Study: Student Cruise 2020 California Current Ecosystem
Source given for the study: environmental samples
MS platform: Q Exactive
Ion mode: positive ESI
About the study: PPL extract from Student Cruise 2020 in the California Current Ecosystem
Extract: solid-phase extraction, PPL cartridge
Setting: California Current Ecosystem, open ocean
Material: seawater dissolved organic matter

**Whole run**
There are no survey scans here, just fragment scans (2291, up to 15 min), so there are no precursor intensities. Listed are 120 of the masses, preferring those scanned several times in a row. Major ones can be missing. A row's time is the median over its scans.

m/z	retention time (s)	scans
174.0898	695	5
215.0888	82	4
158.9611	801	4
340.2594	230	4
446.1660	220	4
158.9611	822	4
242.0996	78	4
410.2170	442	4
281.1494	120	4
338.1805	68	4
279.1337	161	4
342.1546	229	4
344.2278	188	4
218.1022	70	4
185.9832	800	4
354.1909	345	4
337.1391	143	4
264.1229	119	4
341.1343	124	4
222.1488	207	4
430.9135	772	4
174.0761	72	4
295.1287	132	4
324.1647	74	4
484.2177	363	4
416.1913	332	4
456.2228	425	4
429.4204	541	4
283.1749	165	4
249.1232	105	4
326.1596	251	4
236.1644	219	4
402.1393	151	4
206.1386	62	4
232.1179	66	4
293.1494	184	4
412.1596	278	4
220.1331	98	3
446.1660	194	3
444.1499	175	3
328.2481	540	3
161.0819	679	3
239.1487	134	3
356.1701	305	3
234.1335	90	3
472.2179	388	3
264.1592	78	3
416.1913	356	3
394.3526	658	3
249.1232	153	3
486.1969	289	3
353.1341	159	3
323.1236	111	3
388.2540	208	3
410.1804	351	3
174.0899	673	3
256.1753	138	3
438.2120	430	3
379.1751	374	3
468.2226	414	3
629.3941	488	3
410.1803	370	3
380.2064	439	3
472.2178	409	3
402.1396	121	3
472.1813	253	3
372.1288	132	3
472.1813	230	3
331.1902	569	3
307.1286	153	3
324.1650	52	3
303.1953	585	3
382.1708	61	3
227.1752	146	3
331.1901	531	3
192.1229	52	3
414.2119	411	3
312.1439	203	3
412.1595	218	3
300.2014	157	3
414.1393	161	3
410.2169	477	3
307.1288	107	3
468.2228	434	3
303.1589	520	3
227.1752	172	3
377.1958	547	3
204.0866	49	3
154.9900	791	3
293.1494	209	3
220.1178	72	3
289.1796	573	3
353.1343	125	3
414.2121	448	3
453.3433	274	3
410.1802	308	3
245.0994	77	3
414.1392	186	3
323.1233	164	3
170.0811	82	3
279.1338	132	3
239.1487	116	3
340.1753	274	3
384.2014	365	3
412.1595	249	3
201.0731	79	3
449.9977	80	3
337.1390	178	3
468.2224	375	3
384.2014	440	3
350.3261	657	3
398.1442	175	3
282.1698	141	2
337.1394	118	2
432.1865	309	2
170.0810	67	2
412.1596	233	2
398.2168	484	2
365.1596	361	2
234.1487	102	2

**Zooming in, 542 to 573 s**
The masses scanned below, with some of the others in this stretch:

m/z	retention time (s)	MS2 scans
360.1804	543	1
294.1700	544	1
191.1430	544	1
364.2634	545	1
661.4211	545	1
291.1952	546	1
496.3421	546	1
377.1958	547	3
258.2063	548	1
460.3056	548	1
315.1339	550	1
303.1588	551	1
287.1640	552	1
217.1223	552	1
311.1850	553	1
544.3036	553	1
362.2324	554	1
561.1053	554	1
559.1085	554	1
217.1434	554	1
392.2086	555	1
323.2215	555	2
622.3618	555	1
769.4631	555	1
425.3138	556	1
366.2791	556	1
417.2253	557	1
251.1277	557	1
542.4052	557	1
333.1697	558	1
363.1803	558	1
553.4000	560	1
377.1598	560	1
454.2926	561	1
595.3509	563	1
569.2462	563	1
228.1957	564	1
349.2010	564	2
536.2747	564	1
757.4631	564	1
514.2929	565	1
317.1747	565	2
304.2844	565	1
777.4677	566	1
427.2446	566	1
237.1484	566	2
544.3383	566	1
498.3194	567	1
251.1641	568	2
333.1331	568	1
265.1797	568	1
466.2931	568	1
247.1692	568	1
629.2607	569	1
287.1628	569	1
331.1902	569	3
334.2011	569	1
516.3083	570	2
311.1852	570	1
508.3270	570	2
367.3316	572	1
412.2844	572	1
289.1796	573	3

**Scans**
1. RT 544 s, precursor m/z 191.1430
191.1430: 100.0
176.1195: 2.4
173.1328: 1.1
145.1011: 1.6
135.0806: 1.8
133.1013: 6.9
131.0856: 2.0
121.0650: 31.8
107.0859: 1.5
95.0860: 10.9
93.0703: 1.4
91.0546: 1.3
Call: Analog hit: Cashmeran | CC1C(C)(C)C2=C(C(=O)CCC2)C1(C)C | [M+H]+ | delta -16.0313 | -CH4. That gives C13H18O ([M+H]+). Treat the relationship as a lead only.
Annotated peaks:
  191.1430 C13H19O+ (precursor)
  173.1328 C13H17+ loss of H2O
  145.1011 C11H13+ loss of C2H6O
  135.0806 C9H11O+ loss of C4H8
  133.1013 C10H13+ loss of C3H6O
  131.0856 C10H11+ loss of C3H8O
  121.0650 C8H9O+ loss of C5H10
  107.0859 C8H11+ loss of C5H8O
  95.0860 C7H11+ loss of C6H8O
  93.0703 C7H9+ loss of C6H10O
  91.0546 C7H7+ loss of C6H12O

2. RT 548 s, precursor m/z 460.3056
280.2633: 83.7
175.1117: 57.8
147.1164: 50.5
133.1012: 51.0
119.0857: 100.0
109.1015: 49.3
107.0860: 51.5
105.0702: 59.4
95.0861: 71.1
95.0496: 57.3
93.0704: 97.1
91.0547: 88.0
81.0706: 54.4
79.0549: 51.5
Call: Ion formula C27H42NO5+; adduct and structure open. Confidence 0.99.
Annotated peaks:
  175.1117 C12H15O+
  147.1164 C11H15+
  133.1012 C10H13+
  119.0857 C9H11+
  109.1015 C8H13+
  107.0860 C8H11+
  105.0702 C8H9+
  95.0861 C7H11+
  95.0496 C6H7O+
  93.0704 C7H9+
  91.0547 C7H7+
  81.0706 C6H9+
  79.0549 C6H7+

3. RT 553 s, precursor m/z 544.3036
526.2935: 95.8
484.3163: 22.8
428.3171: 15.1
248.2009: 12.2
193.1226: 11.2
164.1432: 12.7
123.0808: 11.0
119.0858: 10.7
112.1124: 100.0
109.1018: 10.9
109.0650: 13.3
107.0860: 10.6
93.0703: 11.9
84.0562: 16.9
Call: Small ions: 123.0808 C8H11O+, 119.0858 C9H11+, 112.1124 C7H14N+, 109.1018 C8H13+, 109.0650 C7H9O+, 107.0860 C8H11+, 93.0703 C7H9+, 84.0562 C3H6N3+. No confident formula. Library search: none.

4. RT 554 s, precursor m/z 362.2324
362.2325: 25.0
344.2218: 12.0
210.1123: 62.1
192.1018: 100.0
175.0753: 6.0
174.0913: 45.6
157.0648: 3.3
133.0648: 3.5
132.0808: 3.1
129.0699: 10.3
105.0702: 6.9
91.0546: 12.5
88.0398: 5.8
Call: Likely formula C21H31NO4 ([M+H]+, ion C21H32NO4+). Confidence 0.72.
Annotated peaks:
  362.2325 C21H32NO4+ (precursor)
  210.1123 C11H16NO3+ loss of C10H16O
  192.1018 C11H14NO2+ loss of C10H18O2
  175.0753 C11H11O2+ loss of C10H21NO2
  174.0913 C11H12NO+ loss of C10H20O3
  129.0699 C10H9+
  105.0702 C8H9+
  91.0546 C7H7+
  88.0398 C3H6NO2+

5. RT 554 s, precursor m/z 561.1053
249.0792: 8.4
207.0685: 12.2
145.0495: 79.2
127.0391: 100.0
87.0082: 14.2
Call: Small ions: 127.0391 C6H7O3+, 87.0082 C3H3O3+. No confident formula. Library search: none.

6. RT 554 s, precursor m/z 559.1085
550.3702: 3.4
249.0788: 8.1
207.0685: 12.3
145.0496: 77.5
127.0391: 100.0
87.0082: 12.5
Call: Small ions: 127.0391 C6H7O3+, 87.0082 C3H3O3+. No confident formula. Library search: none.

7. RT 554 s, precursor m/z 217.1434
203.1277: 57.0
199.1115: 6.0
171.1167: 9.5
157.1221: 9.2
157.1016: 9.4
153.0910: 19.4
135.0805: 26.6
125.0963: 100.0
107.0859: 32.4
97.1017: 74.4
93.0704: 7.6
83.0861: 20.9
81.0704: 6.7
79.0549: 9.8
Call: Likely Dimethyl azelate, COC(=O)CCCCCCCC(=O)OC (C11H20O4, [M+H]+). Confidence 0.70. Likely class: Fatty Acyls.
Chance of each structure for C11H20O4 [M+H]+:
  Dimethyl azelate, COC(=O)CCCCCCCC(=O)OC: 0.70
  10-Methoxy-10-oxodecanoic acid, COC(=O)CCCCCCCCC(=O)O: 0.04
  none of these: 0.26
Annotated peaks:
  203.1277 C10H19O4+ loss of CH2
  157.1221 C9H17O2+ (piece *CCCCCCCC(=O)OC)
  153.0910 C9H13O2+
  135.0805 C9H11O+
  125.0963 C8H13O+ loss of C3H8O3
  107.0859 C8H11+
  97.1017 C7H13+ loss of C4H8O4
  93.0704 C7H9+
  83.0861 C6H11+ loss of C5H10O4
  81.0704 C6H9+ loss of C5H12O4
  79.0549 C6H7+

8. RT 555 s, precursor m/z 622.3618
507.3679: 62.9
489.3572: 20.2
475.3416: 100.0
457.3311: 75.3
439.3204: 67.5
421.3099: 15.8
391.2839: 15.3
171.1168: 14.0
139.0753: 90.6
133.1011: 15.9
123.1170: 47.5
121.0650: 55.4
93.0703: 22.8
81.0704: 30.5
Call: Ion formula probably C30H56NO10S+.

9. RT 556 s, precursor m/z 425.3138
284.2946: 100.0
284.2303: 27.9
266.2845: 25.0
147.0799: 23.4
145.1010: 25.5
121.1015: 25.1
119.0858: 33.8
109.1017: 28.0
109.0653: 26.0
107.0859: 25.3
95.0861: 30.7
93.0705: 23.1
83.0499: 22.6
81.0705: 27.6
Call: Likely formula C20H45N2O5P ([M+H]+, ion C20H46N2O5P+). Confidence 0.87.
Chance of each structure for C20H45N2O5P [M+H]+:
  CCCCCCCCCCCCCCCC(O)C(N)COP(=O)(O)OCCN (in silico): 0.10
  none of these: 0.90
Annotated peaks:
  266.2845 C18H36N+
  145.1010 C11H13+
  121.1015 C9H13+
  119.0858 C9H11+
  109.1017 C8H13+
  109.0653 C7H9O+
  107.0859 C8H11+
  95.0861 C7H11+
  93.0705 C7H9+
  83.0499 C5H7O+
  81.0705 C6H9+

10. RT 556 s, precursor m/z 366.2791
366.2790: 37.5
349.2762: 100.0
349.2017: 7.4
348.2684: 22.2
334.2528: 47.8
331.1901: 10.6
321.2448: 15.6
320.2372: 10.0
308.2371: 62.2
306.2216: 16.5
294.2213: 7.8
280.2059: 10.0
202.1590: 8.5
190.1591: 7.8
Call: Likely formula C25H35NO ([M+H]+, ion C25H36NO+).

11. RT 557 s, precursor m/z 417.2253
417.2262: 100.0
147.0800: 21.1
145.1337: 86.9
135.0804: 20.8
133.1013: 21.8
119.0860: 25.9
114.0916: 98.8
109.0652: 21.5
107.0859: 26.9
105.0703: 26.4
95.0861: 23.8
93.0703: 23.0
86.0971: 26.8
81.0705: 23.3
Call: Small ions: 145.1337 C7H17N2O+, 135.0804 C9H11O+, 133.1013 C10H13+, 119.0860 C9H11+, 114.0916 C6H12NO+, 109.0652 C7H9O+, 107.0859 C8H11+, 105.0703 C8H9+, 95.0861 C7H11+, 93.0703 C7H9+, 86.0971 C5H12N+, 81.0705 C6H9+. Often a marker: 86.0971 (leucine or isoleucine immonium); isomers are possible. No confident formula. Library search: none.

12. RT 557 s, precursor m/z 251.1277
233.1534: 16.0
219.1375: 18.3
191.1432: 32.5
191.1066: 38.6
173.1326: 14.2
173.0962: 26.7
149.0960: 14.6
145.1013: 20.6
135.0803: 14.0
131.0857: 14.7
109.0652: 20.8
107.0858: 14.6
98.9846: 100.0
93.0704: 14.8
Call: Ion formula C14H19O4+; adduct and structure open. Confidence 0.99.
Annotated peaks:
  191.1066 C12H15O2+ loss of C2H4O2
  173.1326 C13H17+ loss of CH2O4
  173.0962 C12H13O+ loss of C2H6O3
  149.0960 C10H13O+ loss of C4H6O3
  145.1013 C11H13+ loss of C3H6O4
  135.0803 C9H11O+ loss of C5H8O3
  131.0857 C10H11+ loss of C4H8O4
  109.0652 C7H9O+ loss of C7H10O3
  107.0858 C8H11+ loss of C6H8O4
  93.0704 C7H9+ loss of C7H10O4

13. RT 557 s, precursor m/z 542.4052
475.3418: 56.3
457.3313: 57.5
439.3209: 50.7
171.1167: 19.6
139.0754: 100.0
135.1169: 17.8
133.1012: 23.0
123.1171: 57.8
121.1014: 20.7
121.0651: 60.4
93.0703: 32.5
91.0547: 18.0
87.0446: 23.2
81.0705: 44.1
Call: Likely formula C30H52O7 ([M+NH4]+, ion C30H56NO7+). Confidence 0.96.
Annotated peaks:
  475.3418 C29H47O5+
  457.3313 C29H45O4+
  439.3209 C29H43O3+
  171.1167 C13H15+
  139.0754 C8H11O2+
  135.1169 C10H15+
  133.1012 C10H13+
  123.1171 C9H15+
  121.1014 C9H13+
  121.0651 C8H9O+
  93.0703 C7H9+
  91.0547 C7H7+
  87.0446 C4H7O2+
  81.0705 C6H9+

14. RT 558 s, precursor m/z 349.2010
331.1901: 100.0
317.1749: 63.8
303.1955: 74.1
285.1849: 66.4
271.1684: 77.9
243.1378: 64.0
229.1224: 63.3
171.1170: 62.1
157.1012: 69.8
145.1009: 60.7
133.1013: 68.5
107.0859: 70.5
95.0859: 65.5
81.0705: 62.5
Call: Likely formula C20H28O5 ([M+H]+, ion C20H29O5+). Confidence 0.88.
Annotated peaks:
  317.1749 C19H25O4+ loss of CH4O
  303.1955 C19H27O3+ loss of CH2O2
  285.1849 C19H25O2+ loss of CH2O2 + H2O
  243.1378 C16H19O2+ loss of C4H10O3
  229.1224 C15H17O2+ loss of C5H12O3
  171.1170 C13H15+ loss of C7H14O5
  157.1012 C12H13+ loss of C8H16O5
  145.1009 C11H13+
  133.1013 C10H13+
  107.0859 C8H11+
  95.0859 C7H11+
  81.0705 C6H9+

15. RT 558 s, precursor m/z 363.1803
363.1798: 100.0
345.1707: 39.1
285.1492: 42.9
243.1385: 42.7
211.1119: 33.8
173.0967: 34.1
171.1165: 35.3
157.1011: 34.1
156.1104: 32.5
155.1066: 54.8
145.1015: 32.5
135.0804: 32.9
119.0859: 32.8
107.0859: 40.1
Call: Likely formula C20H26O6 ([M+H]+, ion C20H27O6+). Confidence 0.73.
Annotated peaks:
  363.1798 C20H27O6+ (precursor)
  345.1707 C20H25O5+ loss of H2O
  285.1492 C18H21O3+ loss of C2H6O3
  243.1385 C16H19O2+ loss of C4H8O4
  211.1119 C15H15O+ loss of C5H12O5
  173.0967 C12H13O+ loss of C8H14O5
  171.1165 C13H15+ loss of C7H12O6
  157.1011 C12H13+
  155.1066 C9H15O2+
  145.1015 C11H13+
  135.0804 C9H11O+
  119.0859 C9H11+
  107.0859 C8H11+

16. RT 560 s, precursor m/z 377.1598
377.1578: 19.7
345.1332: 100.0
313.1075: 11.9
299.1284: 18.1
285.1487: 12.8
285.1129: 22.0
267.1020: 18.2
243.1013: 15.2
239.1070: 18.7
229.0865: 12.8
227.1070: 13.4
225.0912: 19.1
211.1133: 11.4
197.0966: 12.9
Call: Likely formula C20H24O7 ([M+H]+, ion C20H25O7+). Confidence 0.89.
Annotated peaks:
  377.1578 C20H25O7+ (precursor)
  345.1332 C19H21O6+ loss of CH4O
  313.1075 C18H17O5+
  299.1284 C18H19O4+ loss of C2H6O3
  285.1487 C18H21O3+ loss of C2H4O4
  285.1129 C17H17O4+ loss of C3H8O3
  267.1020 C17H15O3+
  239.1070 C16H15O2+ loss of C4H10O5
  229.0865 C14H13O3+ loss of C6H12O4
  227.1070 C15H15O2+ loss of C5H10O5
  225.0912 C15H13O2+ loss of C5H12O5
  211.1133 C15H15O+ loss of C5H10O6
  197.0966 C14H13O+ loss of C6H12O6

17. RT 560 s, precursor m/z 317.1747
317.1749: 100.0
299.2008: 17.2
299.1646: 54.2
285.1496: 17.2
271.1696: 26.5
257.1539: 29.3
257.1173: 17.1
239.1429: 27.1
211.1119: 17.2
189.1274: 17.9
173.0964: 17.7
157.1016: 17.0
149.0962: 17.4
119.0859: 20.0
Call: Ion formula C19H25O4+; adduct and structure open. Confidence 1.00.
Annotated peaks:
  317.1749 C19H25O4+ (precursor)
  299.1646 C19H23O3+ loss of H2O
  285.1496 C18H21O3+ loss of CH4O
  271.1696 C18H23O2+ loss of CH2O2
  257.1539 C17H21O2+ loss of C2H4O2
  257.1173 C16H17O3+ loss of C3H8O
  239.1429 C17H19O+ loss of C2H6O3
  211.1119 C15H15O+ loss of C4H10O3
  189.1274 C13H17O+ loss of C6H8O3
  173.0964 C12H13O+ loss of C7H12O3
  157.1016 C12H13+ loss of C7H12O4
  149.0962 C10H13O+ loss of C9H12O3
  119.0859 C9H11+ loss of C10H14O4

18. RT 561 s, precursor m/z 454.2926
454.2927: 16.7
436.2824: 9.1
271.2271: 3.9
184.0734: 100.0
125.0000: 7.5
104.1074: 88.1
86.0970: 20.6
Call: LPC 13:0, C21H44NO7P, [M+H]+; lysophosphatidylcholine by its class-specific fragments.
Annotated peaks:
  454.2927 C21H45NO7P+ (precursor)
  436.2824 C21H43NO6P+ loss of H2O
  184.0734 C5H15NO4P+
  125.0000 C2H6O4P+
  104.1074 C5H14NO+
  86.0970 C5H12N+

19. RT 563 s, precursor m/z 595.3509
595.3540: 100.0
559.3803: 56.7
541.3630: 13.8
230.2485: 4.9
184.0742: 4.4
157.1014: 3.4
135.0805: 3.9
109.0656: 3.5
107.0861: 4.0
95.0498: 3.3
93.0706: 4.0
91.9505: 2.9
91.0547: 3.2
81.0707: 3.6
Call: Small ions: 157.1014 C12H13+, 135.0805 C9H11O+, 109.0656 C7H9O+, 107.0861 C8H11+, 95.0498 C6H7O+, 93.0706 C7H9+, 91.0547 C7H7+, 81.0707 C6H9+. No confident formula. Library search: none.

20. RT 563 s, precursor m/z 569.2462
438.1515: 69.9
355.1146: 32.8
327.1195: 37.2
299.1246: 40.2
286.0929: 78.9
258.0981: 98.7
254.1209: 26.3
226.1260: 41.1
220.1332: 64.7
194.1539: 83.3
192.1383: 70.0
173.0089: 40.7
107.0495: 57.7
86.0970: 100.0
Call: Likely formula C26H40N4O6S2 ([M+H]+, ion C26H41N4O6S2+). Confidence 0.79.
Annotated peaks:
  438.1515 C20H28N3O4S2+ loss of C6H13NO2
  355.1146 C16H23N2O3S2+
  327.1195 C15H23N2O2S2+
  286.0929 C11H18N4OS2+•
  254.1209 C13H20NO2S+
  226.1260 C12H20NOS+
  220.1332 C13H18NO2+
  194.1539 C12H20NO+
  192.1383 C12H18NO+
  107.0495 C7H7O+
  86.0970 C5H12N+

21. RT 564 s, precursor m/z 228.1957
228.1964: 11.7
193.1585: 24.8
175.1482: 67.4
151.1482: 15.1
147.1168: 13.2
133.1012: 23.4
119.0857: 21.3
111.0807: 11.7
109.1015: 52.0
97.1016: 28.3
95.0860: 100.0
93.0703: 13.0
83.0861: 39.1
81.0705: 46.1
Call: Ion formula C13H26NO2+; adduct and structure open. Confidence 1.00. Likely class: Fatty Acyls.
Annotated peaks:
  228.1964 C13H26NO2+ (precursor)
  193.1585 C13H21O+ loss of H2O + NH3
  175.1482 C13H19+ loss of 2 H2O + NH3
  151.1482 C11H19+ loss of C2H7NO2
  147.1168 C11H15+
  133.1012 C10H13+
  119.0857 C9H11+
  111.0807 C7H11O+ loss of C6H15NO
  109.1015 C8H13+ loss of C5H13NO2
  97.1016 C7H13+ loss of C6H13NO2
  95.0860 C7H11+ loss of C6H15NO2
  93.0703 C7H9+
  83.0861 C6H11+ loss of C7H15NO2
  81.0705 C6H9+ loss of C7H17NO2

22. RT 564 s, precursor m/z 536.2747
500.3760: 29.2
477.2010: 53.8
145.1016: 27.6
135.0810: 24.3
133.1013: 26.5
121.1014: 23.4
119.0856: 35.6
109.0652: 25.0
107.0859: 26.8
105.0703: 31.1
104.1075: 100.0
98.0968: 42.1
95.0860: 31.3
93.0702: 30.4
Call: Tentatively the lipid LPC 18:5 (C26H44NO7P, [M+Na]+). This scan alone may not settle the call. Confidence 0.51.
Annotated peaks:
  145.1016 C11H13+
  135.0810 C9H11O+
  133.1013 C10H13+
  121.1014 C9H13+
  119.0856 C9H11+
  109.0652 C7H9O+
  107.0859 C8H11+
  105.0703 C8H9+
  104.1075 C5H14NO+
  98.0968 C6H12N+
  95.0860 C7H11+
  93.0702 C7H9+

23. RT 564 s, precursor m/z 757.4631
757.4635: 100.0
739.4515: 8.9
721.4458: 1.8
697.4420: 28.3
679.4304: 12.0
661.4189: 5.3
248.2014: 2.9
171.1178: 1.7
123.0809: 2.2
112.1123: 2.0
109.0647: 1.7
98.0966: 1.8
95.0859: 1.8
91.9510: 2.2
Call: Likely formula C42H64N2O10 ([M+H]+, ion C42H65N2O10+).

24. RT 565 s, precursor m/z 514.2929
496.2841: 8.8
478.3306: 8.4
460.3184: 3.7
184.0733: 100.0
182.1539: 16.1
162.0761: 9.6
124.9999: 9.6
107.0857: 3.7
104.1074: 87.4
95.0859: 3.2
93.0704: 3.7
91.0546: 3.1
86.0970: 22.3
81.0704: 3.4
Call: Appears at about the same time as scan 22, and together they fit one molecule, C26H44NO7P, as [M+Na]+ there and [M+H]+ here. [M+H]+ of LPC 18:5, C26H44NO7P (rule-based lipid annotation).
Annotated peaks:
  496.2841 C26H43NO6P+ loss of H2O
  184.0733 C5H15NO4P+
  182.1539 C11H20NO+
  162.0761 C6H12NO4+
  124.9999 C2H6O4P+
  104.1074 C5H14NO+
  86.0970 C5H12N+

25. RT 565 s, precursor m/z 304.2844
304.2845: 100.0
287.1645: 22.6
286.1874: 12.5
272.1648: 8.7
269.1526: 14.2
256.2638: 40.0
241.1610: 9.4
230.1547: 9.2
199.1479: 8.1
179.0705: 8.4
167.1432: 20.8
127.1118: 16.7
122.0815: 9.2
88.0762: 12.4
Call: Ion formula probably C17H38NO3+.

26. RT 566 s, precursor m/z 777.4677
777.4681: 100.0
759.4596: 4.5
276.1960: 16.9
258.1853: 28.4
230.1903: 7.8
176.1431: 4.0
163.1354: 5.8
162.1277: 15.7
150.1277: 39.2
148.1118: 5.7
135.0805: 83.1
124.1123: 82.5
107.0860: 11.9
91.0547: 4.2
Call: Small ions: 150.1277 C10H16N+, 135.0805 C9H11O+, 124.1123 C8H14N+, 107.0860 C8H11+, 91.0547 C7H7+. No confident formula. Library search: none.

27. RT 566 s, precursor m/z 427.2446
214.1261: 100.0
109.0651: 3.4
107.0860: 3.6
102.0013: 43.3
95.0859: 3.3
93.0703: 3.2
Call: Ion formula probably C24H36NaO5+. The call may need more than this one scan. Much of the strong signal is not assigned to this ion.

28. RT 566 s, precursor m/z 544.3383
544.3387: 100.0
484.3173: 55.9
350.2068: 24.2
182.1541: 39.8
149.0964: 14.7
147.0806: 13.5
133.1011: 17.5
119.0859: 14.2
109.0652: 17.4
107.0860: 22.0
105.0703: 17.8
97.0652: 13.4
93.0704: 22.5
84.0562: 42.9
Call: Likely formula C30H45N3O6 ([M+H]+, ion C30H46N3O6+). This scan alone may not settle the call. Confidence 0.73.
Annotated peaks:
  544.3387 C30H46N3O6+ (precursor)
  484.3173 C28H42N3O4+ loss of C2H4O2
  182.1541 C11H20NO+
  149.0964 C10H13O+
  147.0806 C10H11O+
  133.1011 C10H13+
  119.0859 C9H11+
  109.0652 C7H9O+
  107.0860 C8H11+
  105.0703 C8H9+
  97.0652 C6H9O+
  93.0704 C7H9+
  84.0562 C3H6N3+

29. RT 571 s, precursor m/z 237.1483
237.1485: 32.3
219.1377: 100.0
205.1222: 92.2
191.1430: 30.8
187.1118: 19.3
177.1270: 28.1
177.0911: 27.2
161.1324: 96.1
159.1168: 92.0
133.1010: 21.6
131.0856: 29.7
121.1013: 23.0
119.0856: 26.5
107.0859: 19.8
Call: Likely formula C14H20O3 ([M+H]+, ion C14H21O3+). Confidence 0.90.
Annotated peaks:
  237.1485 C14H21O3+ (precursor)
  219.1377 C14H19O2+ loss of H2O
  205.1222 C13H17O2+ loss of CH4O
  191.1430 C13H19O+ loss of CH2O2
  187.1118 C13H15O+
  177.1270 C12H17O+ loss of C2H4O2
  177.0911 C11H13O2+ loss of C3H8O
  161.1324 C12H17+ loss of C2H4O3
  159.1168 C12H15+ loss of C2H6O3
  133.1010 C10H13+ loss of C4H8O3
  131.0856 C10H11+ loss of C4H10O3
  121.1013 C9H13+ loss of C5H8O3
  119.0856 C9H11+ loss of C5H10O3
  107.0859 C8H11+ loss of C6H10O3

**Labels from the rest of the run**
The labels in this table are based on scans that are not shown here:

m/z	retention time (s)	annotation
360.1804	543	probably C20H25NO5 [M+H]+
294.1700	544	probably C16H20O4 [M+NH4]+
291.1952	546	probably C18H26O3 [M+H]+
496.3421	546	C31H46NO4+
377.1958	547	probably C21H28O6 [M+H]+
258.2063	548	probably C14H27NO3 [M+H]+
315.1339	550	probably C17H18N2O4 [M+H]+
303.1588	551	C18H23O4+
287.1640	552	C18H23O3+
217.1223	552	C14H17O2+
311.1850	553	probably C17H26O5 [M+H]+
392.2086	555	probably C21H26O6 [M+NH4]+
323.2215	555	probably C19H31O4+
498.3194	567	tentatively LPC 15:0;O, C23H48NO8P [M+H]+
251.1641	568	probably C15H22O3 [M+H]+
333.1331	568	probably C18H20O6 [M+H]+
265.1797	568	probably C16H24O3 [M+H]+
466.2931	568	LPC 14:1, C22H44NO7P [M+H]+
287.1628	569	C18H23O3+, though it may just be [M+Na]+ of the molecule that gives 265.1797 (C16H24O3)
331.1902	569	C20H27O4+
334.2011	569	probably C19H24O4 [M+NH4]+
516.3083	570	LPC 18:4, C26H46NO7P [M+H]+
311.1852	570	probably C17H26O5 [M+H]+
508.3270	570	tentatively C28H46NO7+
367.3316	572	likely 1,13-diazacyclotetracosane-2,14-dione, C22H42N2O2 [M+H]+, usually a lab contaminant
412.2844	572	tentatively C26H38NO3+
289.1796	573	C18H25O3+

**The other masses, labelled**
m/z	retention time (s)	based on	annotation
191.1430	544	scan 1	probably C13H18O [M+H]+
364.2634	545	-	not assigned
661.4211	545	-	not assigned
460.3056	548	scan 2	C27H42NO5+
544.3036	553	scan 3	not assigned
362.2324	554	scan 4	probably C21H31NO4 [M+H]+
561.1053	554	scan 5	not assigned
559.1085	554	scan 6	not assigned
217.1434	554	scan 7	likely Dimethyl azelate, C11H20O4 [M+H]+
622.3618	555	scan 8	tentatively C30H56NO10S+
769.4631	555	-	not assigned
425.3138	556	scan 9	probably C20H45N2O5P [M+H]+
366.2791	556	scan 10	probably C25H35NO [M+H]+
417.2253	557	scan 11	not assigned
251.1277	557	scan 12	C14H19O4+
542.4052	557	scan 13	probably C30H52O7 [M+NH4]+
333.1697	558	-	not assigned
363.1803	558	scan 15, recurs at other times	probably C20H26O6 [M+H]+ (perhaps background, or a peak's tail)
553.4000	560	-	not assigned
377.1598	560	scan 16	probably C20H24O7 [M+H]+
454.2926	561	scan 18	LPC 13:0, C21H44NO7P [M+H]+
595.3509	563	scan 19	not assigned
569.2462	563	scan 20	probably C26H40N4O6S2 [M+H]+
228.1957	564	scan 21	C13H26NO2+
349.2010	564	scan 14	probably C20H28O5 [M+H]+
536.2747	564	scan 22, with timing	probably [M+Na]+ of the molecule that gives 514.2929 (LPC 18:5)
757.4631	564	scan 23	probably C42H64N2O10 [M+H]+
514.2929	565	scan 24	LPC 18:5, C26H44NO7P [M+H]+
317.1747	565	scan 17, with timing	probably [M+H]+ of the molecule that gives 334.2011 (C19H24O4)
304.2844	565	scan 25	tentatively C17H38NO3+
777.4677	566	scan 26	not assigned
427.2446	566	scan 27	tentatively C24H36NaO5+ (the spectrum may be mixed)
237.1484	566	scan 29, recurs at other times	probably C14H20O3 [M+H]+ (perhaps background, or a peak's tail)
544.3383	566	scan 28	probably C30H45N3O6 [M+H]+
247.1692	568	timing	probably [M+H-H2O]+ of the molecule that gives 265.1797 (C16H24O3)
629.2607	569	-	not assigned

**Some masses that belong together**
- At 565 s, 2 masses probably come from one molecule, LPC 18:5 (C26H44NO7P): 514.2929 [M+H]+ and 536.2747 [M+Na]+.
- At 568 s, 2 masses probably come from one molecule, C16H24O3: 265.1797 [M+H]+ and 247.1692 [M+H-H2O]+.
- At 569 s, 2 masses probably come from one molecule, C19H24O4: 334.2011 [M+NH4]+ and 317.1747 [M+H]+.